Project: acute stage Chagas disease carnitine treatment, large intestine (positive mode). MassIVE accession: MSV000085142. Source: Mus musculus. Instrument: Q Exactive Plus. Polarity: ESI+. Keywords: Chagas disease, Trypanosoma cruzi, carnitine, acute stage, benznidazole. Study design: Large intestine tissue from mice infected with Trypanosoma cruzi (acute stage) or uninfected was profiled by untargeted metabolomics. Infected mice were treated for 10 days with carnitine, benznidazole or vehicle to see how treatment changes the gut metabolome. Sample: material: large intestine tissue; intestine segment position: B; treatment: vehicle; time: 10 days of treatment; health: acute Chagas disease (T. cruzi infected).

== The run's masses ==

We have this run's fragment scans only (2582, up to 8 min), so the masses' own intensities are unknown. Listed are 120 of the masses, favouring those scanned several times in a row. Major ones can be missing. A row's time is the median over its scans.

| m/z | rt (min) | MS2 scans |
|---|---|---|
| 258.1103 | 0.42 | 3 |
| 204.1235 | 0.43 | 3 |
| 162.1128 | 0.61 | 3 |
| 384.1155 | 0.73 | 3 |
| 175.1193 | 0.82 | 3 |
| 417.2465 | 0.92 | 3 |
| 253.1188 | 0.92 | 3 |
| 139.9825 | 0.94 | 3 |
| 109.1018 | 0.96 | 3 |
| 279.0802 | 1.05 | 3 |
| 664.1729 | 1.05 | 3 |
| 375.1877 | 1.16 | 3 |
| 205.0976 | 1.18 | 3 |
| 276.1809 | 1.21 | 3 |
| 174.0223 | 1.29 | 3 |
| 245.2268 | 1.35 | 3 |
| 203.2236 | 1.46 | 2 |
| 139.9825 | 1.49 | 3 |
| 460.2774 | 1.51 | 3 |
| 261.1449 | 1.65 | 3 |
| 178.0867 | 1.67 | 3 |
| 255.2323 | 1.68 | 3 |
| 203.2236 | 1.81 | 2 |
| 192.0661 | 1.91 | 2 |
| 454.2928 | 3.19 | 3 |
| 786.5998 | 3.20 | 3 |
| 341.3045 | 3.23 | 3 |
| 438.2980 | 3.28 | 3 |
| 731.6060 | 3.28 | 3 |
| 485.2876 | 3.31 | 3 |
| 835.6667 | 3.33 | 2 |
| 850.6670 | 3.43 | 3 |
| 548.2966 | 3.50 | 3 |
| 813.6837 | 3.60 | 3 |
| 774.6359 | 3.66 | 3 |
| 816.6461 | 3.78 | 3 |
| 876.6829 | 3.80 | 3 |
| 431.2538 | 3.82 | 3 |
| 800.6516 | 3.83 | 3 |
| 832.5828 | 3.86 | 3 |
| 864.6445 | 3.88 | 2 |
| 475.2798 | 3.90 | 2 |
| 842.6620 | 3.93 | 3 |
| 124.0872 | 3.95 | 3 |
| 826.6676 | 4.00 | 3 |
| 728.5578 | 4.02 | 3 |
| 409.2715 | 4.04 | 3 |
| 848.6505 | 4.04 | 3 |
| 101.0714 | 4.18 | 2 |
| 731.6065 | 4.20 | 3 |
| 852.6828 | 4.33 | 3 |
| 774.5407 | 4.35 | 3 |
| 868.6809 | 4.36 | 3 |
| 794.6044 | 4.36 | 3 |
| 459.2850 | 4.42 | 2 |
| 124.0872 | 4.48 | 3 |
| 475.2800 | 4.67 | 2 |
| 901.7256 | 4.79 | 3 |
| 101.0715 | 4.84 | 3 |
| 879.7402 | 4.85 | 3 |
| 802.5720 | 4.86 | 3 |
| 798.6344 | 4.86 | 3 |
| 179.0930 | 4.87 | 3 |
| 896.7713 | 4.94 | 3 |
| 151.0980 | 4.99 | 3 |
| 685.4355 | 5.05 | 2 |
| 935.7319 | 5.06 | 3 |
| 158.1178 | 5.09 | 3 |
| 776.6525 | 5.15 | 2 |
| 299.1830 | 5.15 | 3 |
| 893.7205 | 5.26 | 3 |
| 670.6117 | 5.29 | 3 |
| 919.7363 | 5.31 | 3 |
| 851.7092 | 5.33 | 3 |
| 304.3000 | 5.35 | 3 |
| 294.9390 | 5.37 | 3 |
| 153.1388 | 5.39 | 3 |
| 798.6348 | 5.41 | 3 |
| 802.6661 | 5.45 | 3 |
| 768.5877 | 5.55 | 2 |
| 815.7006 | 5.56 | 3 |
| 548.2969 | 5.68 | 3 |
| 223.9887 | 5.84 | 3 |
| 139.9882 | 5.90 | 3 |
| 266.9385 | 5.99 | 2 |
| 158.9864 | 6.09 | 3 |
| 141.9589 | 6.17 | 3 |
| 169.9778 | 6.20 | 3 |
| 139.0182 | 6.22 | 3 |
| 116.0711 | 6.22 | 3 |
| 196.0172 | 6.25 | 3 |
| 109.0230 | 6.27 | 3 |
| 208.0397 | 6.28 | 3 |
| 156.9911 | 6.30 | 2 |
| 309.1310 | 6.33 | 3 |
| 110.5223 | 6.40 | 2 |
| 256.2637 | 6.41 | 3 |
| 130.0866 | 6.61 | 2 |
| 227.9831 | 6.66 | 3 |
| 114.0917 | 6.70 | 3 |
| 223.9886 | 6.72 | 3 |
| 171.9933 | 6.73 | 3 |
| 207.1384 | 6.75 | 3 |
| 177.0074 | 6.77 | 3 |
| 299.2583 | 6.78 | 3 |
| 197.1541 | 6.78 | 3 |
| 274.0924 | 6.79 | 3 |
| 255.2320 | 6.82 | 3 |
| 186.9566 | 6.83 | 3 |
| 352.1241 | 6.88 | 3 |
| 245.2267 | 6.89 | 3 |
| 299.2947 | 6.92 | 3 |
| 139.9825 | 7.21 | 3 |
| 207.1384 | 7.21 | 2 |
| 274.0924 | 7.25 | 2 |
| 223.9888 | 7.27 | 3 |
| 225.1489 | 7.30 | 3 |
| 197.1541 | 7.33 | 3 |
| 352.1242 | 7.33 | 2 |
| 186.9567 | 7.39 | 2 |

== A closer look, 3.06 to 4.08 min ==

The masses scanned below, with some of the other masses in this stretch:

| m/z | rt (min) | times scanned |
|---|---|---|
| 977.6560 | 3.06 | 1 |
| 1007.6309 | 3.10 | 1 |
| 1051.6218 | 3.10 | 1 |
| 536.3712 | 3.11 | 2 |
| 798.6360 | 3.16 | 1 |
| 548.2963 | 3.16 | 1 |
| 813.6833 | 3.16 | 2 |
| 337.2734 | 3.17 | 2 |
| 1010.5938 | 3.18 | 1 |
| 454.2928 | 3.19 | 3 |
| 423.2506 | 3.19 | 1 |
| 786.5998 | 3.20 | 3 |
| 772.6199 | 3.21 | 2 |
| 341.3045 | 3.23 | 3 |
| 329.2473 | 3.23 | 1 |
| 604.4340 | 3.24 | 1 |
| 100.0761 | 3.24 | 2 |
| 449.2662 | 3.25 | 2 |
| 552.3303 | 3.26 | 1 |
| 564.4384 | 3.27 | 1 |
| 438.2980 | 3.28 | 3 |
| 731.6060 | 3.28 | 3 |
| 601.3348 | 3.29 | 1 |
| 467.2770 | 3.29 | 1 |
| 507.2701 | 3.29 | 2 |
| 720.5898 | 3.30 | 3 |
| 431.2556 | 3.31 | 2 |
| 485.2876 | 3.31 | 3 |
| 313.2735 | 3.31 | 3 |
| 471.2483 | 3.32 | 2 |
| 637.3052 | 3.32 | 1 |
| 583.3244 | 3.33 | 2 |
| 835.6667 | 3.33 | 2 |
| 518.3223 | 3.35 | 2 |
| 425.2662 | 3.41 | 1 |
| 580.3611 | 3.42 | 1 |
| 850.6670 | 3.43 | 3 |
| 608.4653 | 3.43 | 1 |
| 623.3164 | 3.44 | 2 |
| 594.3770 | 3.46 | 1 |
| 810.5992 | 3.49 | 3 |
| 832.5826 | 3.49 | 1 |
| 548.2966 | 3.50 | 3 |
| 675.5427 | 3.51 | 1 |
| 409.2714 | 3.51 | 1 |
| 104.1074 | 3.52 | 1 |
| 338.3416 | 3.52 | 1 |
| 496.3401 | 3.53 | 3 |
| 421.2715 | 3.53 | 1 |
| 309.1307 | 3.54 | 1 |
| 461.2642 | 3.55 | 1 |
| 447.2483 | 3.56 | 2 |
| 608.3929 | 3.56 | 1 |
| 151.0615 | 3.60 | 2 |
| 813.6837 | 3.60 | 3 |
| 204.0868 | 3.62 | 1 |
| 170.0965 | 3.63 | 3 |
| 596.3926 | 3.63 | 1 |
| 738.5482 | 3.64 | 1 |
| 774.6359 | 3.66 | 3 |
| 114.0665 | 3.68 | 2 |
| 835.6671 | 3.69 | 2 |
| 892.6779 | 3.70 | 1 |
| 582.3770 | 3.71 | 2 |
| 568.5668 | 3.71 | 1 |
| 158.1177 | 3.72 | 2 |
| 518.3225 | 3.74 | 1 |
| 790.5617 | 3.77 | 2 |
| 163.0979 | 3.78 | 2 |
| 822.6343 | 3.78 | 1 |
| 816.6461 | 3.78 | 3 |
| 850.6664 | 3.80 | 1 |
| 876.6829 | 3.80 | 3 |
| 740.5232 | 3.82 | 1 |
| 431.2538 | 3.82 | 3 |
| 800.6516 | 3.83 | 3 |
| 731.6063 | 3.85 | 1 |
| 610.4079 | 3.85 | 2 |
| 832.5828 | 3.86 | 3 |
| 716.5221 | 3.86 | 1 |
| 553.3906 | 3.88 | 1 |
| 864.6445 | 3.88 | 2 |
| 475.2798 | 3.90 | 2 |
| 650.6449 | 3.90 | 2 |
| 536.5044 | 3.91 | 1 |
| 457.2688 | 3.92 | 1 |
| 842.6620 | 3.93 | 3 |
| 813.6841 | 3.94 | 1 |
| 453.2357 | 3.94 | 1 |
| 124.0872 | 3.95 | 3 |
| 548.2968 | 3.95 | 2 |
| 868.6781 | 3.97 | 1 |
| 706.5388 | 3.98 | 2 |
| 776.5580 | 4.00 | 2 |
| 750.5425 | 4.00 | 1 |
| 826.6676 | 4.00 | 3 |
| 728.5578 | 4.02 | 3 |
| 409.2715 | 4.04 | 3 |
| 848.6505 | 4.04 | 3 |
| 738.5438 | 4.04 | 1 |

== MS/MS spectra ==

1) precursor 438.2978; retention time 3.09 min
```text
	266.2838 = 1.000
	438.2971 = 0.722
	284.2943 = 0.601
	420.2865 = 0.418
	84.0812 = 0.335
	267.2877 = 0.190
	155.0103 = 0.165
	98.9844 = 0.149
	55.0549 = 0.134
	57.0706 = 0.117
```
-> Fragments: 284.2943 C18H38NO+, 266.2838 C18H36N+. Level 3: C21H44NO6P | [M+H]+ | LPE O-16:1 or isomer.

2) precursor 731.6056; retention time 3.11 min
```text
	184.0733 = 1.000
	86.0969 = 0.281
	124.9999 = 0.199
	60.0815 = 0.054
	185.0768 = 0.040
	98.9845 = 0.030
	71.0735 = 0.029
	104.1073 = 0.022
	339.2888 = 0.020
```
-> Assigned ions: 184.0733 C5H15NO4P+, 124.9999 C2H6O4P+, 86.0969 C5H12N+, 60.0815 C3H10N+. SM 36:1;O2, C41H83N2O6P, [M+H]+; sphingomyelin by its class-specific fragments.

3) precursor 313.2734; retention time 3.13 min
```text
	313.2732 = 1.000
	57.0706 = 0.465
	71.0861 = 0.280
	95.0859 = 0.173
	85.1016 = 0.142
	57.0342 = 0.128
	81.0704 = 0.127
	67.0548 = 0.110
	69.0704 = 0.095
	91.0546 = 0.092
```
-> Fragment formulas: 95.0859 C7H11+, 71.0861 C5H11+, 57.0706 C4H9+. Ion formula C19H37O3+; adduct and structure open. Likely class: Glycerolipids. Possibly formed in the source.

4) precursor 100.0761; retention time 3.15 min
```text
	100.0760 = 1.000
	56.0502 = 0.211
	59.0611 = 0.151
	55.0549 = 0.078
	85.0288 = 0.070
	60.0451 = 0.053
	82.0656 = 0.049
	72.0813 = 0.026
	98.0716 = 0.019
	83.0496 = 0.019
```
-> Assigned ions: 60.0451 C2H6NO+, 56.0502 C3H6N+, 55.0549 C4H7+. Ion formula C5H10NO+; adduct and structure open.

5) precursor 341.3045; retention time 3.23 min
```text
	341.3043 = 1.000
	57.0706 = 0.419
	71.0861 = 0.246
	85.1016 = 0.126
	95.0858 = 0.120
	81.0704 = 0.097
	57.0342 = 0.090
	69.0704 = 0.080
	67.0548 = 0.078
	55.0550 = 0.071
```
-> Assigned ions: 85.1016 C6H13+, 71.0861 C5H11+, 57.0706 C4H9+. Ion formula C21H41O3+; adduct and structure open. Possibly formed in the source.

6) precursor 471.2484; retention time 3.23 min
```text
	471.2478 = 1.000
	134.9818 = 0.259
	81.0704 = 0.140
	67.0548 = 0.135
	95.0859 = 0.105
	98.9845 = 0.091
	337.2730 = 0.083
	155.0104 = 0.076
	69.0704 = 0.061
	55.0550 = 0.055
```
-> Fragment formulas: 134.9818 CH5NaO4P+, 81.0704 C6H9+. Ion C22H41NaO7P+, likely [M+Na]+ of C22H41O7P; structure open. Likely class: Glycerophospholipids.
Structure candidates for C22H41O7P [M+Na]+, most likely first: CCCCCC=CCC=CCCCCCCCC(=O)OCC(O)COP(=O)(O)OC 43%; CCCCCC=CCC=CCCCCCCCC(=O)OC(CO)COP(=O)(O)OC (in silico) 5%; something else 52%

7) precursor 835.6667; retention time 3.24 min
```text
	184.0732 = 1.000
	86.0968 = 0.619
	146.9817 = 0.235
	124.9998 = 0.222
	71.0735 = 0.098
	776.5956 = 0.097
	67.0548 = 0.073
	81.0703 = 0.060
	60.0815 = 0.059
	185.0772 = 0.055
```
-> Fragments: 146.9817 C2H5NaO4P+, 86.0968 C5H12N+. Ion formula C47H93N2NaO6P+; adduct and structure open.

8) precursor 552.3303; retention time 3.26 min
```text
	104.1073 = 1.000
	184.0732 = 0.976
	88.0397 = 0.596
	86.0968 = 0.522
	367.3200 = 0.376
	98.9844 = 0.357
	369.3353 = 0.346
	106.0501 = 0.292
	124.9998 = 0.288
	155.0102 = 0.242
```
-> Assigned product ions: 367.3200 C23H43O3+, 184.0732 C5H15NO4P+, 104.1073 C5H14NO+, 98.9844 H4O4P+, 88.0397 C3H6NO2+, 86.0968 C5H12N+. A weak lead: LPS 20:1, C26H50NO9P, [M+H]+.

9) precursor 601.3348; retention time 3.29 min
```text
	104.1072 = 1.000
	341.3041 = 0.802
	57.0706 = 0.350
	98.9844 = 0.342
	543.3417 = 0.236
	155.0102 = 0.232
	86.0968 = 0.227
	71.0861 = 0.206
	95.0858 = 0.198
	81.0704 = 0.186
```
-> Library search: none. No formula scored well. Low-mass fragments fit 104.1072 C5H14NO+, 95.0858 C7H11+, 86.0968 C5H12N+, 71.0861 C5H11+, 57.0706 C4H9+. Often a marker: 104.1072 (choline); isomers are possible.

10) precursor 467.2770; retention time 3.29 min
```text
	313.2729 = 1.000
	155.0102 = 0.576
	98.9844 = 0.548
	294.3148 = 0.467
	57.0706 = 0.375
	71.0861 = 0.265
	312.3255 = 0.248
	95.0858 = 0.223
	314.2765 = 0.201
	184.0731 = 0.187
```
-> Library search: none. No formula scored well. Low-mass fragments fit 95.0858 C7H11+, 71.0861 C5H11+, 57.0706 C4H9+.

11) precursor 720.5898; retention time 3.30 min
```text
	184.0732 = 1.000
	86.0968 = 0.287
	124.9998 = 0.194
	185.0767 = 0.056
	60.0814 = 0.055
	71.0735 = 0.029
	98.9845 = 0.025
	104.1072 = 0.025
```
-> Fragments: 184.0732 C5H15NO4P+, 124.9998 C2H6O4P+, 86.0968 C5H12N+, 60.0814 C3H10N+. [M+H]+ of PC O-32:0, C40H82NO7P (rule-based lipid annotation). Only the total of carbons and double bonds is known.

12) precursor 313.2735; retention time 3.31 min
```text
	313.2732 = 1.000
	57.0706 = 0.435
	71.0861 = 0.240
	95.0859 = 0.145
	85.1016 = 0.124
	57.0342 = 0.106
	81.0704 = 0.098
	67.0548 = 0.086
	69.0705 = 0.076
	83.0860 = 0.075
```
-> Peaks explained: 71.0861 C5H11+, 57.0706 C4H9+. Ion formula C19H37O3+; adduct and structure open. Possibly formed in the source.

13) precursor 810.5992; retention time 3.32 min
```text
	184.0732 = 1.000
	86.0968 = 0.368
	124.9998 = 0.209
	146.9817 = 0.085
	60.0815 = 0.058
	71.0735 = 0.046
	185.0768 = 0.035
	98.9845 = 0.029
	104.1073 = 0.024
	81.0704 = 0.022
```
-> Peaks explained: 184.0732 C5H15NO4P+, 124.9998 C2H6O4P+, 86.0968 C5H12N+, 60.0815 C3H10N+. Ion C46H85NO8P+, likely [M+H]+ of C46H84NO8P; structure open.

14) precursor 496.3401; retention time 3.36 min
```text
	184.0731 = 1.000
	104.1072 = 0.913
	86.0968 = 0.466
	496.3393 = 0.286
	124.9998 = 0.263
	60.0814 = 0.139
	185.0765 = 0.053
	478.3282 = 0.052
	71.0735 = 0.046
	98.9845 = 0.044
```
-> Peaks explained: 184.0731 C5H15NO4P+, 104.1072 C5H14NO+. Level 3: LPC 16:0 | C24H50NO7P | [M+H]+.

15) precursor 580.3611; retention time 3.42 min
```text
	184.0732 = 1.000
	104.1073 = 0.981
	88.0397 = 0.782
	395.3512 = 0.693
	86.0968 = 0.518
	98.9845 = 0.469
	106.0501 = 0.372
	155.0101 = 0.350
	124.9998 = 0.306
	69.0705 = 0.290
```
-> Fragment formulas: 184.0732 C5H15NO4P+, 104.1073 C5H14NO+. A weak lead: LPS 22:1, C28H54NO9P, [M+H]+.

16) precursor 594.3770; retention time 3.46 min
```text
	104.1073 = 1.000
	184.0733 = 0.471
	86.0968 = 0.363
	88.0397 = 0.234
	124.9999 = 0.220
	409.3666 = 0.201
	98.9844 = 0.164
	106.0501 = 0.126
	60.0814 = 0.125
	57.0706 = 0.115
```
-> Fragments: 409.3666 C26H49O3+, 184.0733 C5H15NO4P+, 124.9999 C2H6O4P+, 104.1073 C5H14NO+, 88.0397 C3H6NO2+, 86.0968 C5H12N+. A weak lead: LPS 23:1, C29H56NO9P, [M+H]+.

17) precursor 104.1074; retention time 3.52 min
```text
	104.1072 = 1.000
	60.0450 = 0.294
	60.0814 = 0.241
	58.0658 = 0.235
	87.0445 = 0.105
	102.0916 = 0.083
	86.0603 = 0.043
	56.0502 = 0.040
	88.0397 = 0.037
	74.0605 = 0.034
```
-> Tentative composition C5H14NO+. Possibly formed in the source.

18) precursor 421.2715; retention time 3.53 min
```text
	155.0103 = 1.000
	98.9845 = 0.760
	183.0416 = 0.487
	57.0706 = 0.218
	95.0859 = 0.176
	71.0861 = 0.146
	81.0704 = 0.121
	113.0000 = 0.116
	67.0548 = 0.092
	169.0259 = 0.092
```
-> Tentative composition C21H42O6P+.

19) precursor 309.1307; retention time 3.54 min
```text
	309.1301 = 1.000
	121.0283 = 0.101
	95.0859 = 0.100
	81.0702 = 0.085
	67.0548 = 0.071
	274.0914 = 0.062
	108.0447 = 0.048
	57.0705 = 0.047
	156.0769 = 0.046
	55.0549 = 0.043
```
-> Tentative composition C11H21N2O8+. The call may need more than this one scan.
Structure candidates for C11H20N2O8 [M+H]+, most likely first: NC(=O)CCC(NCC(=O)C(O)C(O)C(O)CO)C(=O)O 30%; something else 70%

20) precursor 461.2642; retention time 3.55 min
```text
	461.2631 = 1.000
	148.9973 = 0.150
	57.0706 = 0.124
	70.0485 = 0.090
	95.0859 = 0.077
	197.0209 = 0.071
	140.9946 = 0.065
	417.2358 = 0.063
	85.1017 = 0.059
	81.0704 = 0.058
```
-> Fragments: 148.9973 C2H7NaO4P+, 57.0706 C4H9+. Ion C21H43NaO7P+, likely [M+Na]+ of C21H43O7P; structure open.
Structure candidates for C21H43O7P [M+Na]+, most likely first: CCCCCCCCCCCCCCCC(=O)OCC(O)COP(=O)(O)OCC 45%; CCCCCCCCCCCCCCCC(=O)OCC(O)COP(=O)(OC)OC 7%; CCCCCCCCCCCCCCC=COCC(O)COP(=O)(O)OCCO (in silico) 3%; something else 45%

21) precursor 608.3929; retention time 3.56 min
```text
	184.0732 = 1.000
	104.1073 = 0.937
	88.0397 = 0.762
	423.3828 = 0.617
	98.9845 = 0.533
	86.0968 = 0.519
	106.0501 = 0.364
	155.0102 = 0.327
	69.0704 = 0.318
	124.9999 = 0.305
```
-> Fragments: 423.3828 C27H51O3+, 184.0732 C5H15NO4P+, 104.1073 C5H14NO+, 88.0397 C3H6NO2+. A weak lead: LPS 24:1, C30H58NO9P, [M+H]+.

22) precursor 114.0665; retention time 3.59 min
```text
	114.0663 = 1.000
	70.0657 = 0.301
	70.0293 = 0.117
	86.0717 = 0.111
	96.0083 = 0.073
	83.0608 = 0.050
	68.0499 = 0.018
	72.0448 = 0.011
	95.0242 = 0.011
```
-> Fragments: 86.0717 C3H8N3+, 70.0293 C3H4NO+. Ion C4H8N3O+, likely [M+H]+ of C4H7N3O; structure open.

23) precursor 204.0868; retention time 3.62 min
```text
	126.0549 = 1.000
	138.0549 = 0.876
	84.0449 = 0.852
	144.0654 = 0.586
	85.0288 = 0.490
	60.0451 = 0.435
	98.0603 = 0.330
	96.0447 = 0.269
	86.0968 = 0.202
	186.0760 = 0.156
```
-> Assigned product ions: 138.0549 C7H8NO2+, 126.0549 C6H8NO2+, 84.0449 C4H6NO+. Likely N-acetylglucosamine, CC(=O)NC1C(O)OC(CO)C(O)C1O or a close isomer (C8H15NO6, [M+H-H2O]+).
Structure candidates for C8H15NO6 [M+H-H2O]+, most likely first: N-acetylglucosamine, CC(=O)NC1C(O)OC(CO)C(O)C1O 44%; N-Acetyl-D-Mannosamine, CC(=O)NC(C=O)C(O)C(O)C(O)CO 5%; something else 51%

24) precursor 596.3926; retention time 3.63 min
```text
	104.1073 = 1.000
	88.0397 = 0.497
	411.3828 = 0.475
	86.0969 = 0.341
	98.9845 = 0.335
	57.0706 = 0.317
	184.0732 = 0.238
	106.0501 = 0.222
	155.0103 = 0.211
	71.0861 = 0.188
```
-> A weak lead: LPS 23:0, C29H58NO9P, [M+H]+. A better scan would help confirm this.

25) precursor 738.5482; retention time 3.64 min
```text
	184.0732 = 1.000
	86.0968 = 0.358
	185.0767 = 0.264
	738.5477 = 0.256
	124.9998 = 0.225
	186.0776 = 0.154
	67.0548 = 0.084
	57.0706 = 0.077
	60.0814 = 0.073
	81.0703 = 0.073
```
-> Fragment formulas: 184.0732 C5H15NO4P+, 124.9998 C2H6O4P+, 86.0968 C5H12N+. A weak lead: PC O-34:5, C42H76NO7P, [M+H]+.

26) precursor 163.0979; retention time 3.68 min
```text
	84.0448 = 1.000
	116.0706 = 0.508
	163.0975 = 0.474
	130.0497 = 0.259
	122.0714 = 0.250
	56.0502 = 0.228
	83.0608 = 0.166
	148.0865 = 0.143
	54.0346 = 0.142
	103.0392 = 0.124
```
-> Ion C8H11N4+, likely [M+H]+ of C8H10N4; structure open.

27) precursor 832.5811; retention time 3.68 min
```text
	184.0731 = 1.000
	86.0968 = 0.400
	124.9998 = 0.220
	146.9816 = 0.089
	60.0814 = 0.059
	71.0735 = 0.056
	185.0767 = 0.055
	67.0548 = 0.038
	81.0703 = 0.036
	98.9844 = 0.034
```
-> Assigned product ions: 146.9816 C2H5NaO4P+, 86.0968 C5H12N+, 60.0814 C3H10N+. Tentative composition C46H84NNaO8P+.

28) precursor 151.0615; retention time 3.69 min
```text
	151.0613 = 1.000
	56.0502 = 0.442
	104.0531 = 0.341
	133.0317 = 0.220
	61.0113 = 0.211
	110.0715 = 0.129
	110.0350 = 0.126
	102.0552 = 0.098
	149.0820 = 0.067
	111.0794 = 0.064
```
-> Fragments: 110.0350 C4H4N3O+, 56.0502 C3H6N+. Tentative composition C6H7N4O+.

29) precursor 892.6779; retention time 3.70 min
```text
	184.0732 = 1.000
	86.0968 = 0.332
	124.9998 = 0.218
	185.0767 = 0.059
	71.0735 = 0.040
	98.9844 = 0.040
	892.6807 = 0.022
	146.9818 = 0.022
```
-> Tentative composition C50H96NNaO8P+.

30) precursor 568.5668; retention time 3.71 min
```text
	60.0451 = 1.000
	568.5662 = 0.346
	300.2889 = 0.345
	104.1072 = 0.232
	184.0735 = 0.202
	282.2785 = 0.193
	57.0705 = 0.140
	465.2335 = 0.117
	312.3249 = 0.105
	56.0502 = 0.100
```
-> Tentative composition C36H74NO3+.

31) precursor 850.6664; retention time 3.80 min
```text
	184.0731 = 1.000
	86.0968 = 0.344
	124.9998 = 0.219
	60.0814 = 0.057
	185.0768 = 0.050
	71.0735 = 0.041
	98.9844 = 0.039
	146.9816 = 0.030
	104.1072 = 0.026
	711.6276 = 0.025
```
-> Fragment formulas: 184.0731 C5H15NO4P+, 124.9998 C2H6O4P+, 86.0968 C5H12N+. Probably PC O-42:5, C50H92NO7P, as [M+H]+.

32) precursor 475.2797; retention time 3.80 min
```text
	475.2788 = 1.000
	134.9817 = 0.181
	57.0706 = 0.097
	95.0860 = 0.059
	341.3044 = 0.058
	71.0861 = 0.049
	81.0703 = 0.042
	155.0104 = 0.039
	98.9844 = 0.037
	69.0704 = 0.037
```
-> Fragment formulas: 134.9817 CH5NaO4P+, 95.0860 C7H11+, 57.0706 C4H9+. Likely CCCCCCCCCCCCCCCCCC(=O)OCC(O)COP(=O)(O)OC or a close isomer (C22H45O7P, [M+Na]+).

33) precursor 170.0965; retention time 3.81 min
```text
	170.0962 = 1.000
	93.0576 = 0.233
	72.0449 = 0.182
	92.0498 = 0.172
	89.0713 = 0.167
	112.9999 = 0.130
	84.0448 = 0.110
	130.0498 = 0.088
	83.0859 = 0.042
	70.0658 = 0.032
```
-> Peaks explained: 92.0498 C6H6N+, 70.0658 C4H8N+. Ion formula C12H12N+; adduct and structure open.

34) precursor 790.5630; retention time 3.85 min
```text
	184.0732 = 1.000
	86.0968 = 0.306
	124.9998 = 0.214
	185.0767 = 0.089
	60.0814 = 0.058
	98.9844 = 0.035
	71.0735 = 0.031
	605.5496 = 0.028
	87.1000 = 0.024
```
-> Fragment formulas: 184.0732 C5H15NO4P+, 86.0968 C5H12N+. A weak lead: PC 34:2;O2, C42H80NO10P, [M+H]+.

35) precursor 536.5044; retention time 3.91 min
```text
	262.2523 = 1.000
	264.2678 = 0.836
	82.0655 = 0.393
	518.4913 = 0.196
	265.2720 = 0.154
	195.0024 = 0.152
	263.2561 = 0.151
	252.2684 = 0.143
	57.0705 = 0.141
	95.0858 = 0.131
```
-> Assigned product ions: 264.2678 C18H34N+, 262.2523 C18H32N+, 252.2684 C17H34N+, 95.0858 C7H11+, 82.0655 C5H8N+, 57.0705 C4H9+. Lipid: Cer 34:2;O2 (C34H65NO3, [M+H]+).

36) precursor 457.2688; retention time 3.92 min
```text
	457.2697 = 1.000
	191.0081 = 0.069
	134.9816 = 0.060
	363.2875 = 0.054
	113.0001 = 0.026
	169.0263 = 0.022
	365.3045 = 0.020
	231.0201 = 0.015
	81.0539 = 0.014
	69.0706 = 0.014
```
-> Fragment formulas: 365.3045 C21H42NaO3+, 363.2875 C21H40NaO3+, 191.0081 C4H9NaO5P+, 134.9816 CH5NaO4P+. Ion C22H43NaO6P+, likely [M+Na]+ of C22H43O6P; structure open.

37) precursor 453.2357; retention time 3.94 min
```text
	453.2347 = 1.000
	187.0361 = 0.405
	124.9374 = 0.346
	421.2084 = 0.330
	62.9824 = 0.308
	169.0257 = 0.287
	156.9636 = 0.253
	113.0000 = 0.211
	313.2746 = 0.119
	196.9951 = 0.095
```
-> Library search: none. No formula scored well.

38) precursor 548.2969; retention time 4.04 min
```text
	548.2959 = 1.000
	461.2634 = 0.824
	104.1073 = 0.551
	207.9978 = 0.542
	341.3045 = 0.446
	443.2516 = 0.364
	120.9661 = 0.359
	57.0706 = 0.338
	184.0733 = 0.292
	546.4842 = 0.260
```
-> Fragment formulas: 461.2634 C21H43NaO7P+, 207.9978 C3H8NNaO6P+, 104.1073 C5H14NO+. Probably LPS 18:0, C24H48NO9P, as [M+Na]+.

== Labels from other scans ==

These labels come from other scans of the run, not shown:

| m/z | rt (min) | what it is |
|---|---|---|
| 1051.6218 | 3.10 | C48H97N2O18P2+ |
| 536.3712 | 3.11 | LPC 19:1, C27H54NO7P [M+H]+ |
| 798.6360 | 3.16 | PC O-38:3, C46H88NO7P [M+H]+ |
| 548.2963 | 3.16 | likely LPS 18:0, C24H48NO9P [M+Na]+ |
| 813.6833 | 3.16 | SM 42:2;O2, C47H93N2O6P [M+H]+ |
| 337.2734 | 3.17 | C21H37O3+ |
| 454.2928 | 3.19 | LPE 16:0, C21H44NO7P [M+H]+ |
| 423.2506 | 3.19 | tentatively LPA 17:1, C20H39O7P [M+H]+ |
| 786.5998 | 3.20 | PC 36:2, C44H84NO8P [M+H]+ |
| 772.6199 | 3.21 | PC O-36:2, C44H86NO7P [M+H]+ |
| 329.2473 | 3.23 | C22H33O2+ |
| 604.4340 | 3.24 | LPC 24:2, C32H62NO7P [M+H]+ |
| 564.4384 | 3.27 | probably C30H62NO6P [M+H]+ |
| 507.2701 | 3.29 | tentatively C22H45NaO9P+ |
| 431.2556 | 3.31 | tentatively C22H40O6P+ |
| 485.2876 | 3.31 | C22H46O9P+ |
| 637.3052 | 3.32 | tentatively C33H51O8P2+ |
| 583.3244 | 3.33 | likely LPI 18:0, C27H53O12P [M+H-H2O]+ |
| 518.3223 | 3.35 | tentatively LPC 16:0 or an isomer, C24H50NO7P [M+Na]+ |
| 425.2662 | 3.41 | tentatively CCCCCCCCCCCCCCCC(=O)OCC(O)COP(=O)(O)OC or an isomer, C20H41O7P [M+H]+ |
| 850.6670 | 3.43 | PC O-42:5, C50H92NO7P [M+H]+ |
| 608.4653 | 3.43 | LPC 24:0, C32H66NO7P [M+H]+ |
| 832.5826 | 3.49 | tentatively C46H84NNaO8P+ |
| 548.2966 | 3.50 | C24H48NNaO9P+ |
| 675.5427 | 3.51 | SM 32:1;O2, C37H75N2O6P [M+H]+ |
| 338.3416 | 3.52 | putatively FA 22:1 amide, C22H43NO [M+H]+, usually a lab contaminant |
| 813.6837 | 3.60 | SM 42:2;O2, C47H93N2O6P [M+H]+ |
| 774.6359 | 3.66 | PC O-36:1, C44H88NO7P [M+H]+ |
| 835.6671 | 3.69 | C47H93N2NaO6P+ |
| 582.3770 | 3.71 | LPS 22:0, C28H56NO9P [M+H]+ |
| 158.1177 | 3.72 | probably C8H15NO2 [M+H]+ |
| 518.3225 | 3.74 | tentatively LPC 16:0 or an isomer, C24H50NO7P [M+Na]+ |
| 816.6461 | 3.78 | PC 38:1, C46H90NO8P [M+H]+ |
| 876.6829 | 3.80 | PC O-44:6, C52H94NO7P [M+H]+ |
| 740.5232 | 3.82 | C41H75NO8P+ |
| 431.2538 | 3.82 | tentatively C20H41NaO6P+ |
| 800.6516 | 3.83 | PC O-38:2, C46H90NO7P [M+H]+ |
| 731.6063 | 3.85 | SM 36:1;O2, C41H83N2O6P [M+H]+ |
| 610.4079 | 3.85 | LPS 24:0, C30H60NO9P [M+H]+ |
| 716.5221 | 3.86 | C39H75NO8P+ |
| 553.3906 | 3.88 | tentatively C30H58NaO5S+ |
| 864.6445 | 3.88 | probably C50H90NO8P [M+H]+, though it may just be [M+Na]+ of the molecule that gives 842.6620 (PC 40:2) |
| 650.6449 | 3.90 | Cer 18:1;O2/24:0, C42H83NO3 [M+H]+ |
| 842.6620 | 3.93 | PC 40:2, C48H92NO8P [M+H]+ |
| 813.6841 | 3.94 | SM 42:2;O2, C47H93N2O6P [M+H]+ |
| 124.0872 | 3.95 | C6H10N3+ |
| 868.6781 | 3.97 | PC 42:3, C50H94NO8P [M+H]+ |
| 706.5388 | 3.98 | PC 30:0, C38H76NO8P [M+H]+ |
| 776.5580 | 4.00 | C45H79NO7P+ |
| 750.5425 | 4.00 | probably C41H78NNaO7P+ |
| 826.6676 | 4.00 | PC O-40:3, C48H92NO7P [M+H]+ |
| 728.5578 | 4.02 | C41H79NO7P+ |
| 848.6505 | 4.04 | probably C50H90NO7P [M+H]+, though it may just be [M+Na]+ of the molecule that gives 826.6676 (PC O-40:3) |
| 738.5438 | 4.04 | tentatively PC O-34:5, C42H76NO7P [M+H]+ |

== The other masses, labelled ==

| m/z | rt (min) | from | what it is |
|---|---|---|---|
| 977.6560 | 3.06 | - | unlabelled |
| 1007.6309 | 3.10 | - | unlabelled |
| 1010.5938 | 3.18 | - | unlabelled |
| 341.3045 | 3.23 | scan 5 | C21H41O3+ |
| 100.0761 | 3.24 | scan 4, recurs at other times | C5H10NO+ (perhaps background, or a peak's tail) |
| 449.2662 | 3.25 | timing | probably [M+H]+ of the molecule that gives 471.2483 (C22H41O7P) |
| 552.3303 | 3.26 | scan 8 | tentatively LPS 20:1, C26H50NO9P [M+H]+ |
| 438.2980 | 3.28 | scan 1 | tentatively LPE O-16:1 or an isomer, C21H44NO6P [M+H]+ |
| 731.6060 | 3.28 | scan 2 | SM 36:1;O2, C41H83N2O6P [M+H]+ |
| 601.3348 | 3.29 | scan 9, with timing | probably [M+H]+ of the molecule that gives 583.3244 (likely LPI 18:0) |
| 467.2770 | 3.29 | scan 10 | unlabelled |
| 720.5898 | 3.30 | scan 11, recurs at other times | PC O-32:0, C40H82NO7P [M+H]+ (perhaps background, or a peak's tail) |
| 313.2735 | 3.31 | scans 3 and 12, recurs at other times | C19H37O3+ (perhaps background, or a peak's tail) |
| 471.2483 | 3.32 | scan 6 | probably C22H41O7P [M+Na]+ |
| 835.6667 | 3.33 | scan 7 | C47H93N2NaO6P+ |
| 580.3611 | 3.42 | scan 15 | tentatively LPS 22:1, C28H54NO9P [M+H]+ |
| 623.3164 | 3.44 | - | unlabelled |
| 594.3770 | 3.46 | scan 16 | tentatively LPS 23:1, C29H56NO9P [M+H]+ |
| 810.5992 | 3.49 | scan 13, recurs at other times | probably C46H84NO8P [M+H]+ (perhaps background, or a peak's tail) |
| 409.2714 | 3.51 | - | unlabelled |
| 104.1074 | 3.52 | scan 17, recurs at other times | tentatively C5H14NO+ (perhaps background, or a peak's tail) |
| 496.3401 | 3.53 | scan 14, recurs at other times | LPC 16:0, C24H50NO7P [M+H]+ (perhaps background, or a peak's tail) |
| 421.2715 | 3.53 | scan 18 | tentatively C21H42O6P+ |
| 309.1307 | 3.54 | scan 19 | tentatively C11H21N2O8+ |
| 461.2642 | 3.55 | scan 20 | probably C21H43O7P [M+Na]+ |
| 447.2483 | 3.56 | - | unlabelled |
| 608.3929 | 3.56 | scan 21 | tentatively LPS 24:1, C30H58NO9P [M+H]+ |
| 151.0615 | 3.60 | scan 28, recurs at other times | tentatively C6H7N4O+ (perhaps background, or a peak's tail) |
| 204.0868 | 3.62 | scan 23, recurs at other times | likely N-acetylglucosamine or an isomer, C8H15NO6 [M+H-H2O]+ (perhaps background, or a peak's tail) |
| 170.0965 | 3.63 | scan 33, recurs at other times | probably C12H12N+ (perhaps background, or a peak's tail) |
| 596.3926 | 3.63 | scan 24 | tentatively LPS 23:0, C29H58NO9P [M+H]+ |
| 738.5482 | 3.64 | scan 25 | tentatively PC O-34:5, C42H76NO7P [M+H]+ |
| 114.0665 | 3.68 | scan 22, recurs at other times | probably C4H7N3O [M+H]+ (perhaps background, or a peak's tail) |
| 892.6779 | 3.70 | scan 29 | tentatively C50H96NNaO8P+ |
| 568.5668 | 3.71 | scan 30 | tentatively C36H74NO3+ |
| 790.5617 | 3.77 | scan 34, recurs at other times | tentatively PC 34:2;O2, C42H80NO10P [M+H]+ (perhaps background, or a peak's tail) |
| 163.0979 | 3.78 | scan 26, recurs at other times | probably C8H10N4 [M+H]+ (perhaps background, or a peak's tail) |
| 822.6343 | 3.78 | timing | probably [M+Na]+ of the molecule that gives 800.6516 (PC O-38:2) |
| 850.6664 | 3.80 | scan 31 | likely PC O-42:5, C50H92NO7P [M+H]+ |
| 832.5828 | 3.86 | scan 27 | tentatively C46H84NNaO8P+ |
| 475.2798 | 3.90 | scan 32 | likely CCCCCCCCCCCCCCCCCC(=O)OCC(O)COP(=O)(O)OC or an isomer, C22H45O7P [M+Na]+ |
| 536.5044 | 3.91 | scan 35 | Cer 34:2;O2, C34H65NO3 [M+H]+ |
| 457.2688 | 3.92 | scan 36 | probably C22H43O6P [M+Na]+ |
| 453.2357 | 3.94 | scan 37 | unlabelled |
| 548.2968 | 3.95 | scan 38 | likely LPS 18:0, C24H48NO9P [M+Na]+ |
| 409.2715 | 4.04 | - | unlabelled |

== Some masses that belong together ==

- At 3.32 min, 2 masses probably come from one molecule, C22H41O7P: 471.2483 [M+Na]+ and 449.2662 [M+H]+.
- At 3.33 min, 2 masses probably come from one molecule, likely LPI 18:0 (C27H53O12P): 583.3244 [M+H-H2O]+ and 601.3348 [M+H]+.
- At 3.83 min, 2 masses probably come from one molecule, PC O-38:2 (C46H90NO7P): 800.6516 [M+H]+ and 822.6343 [M+Na]+.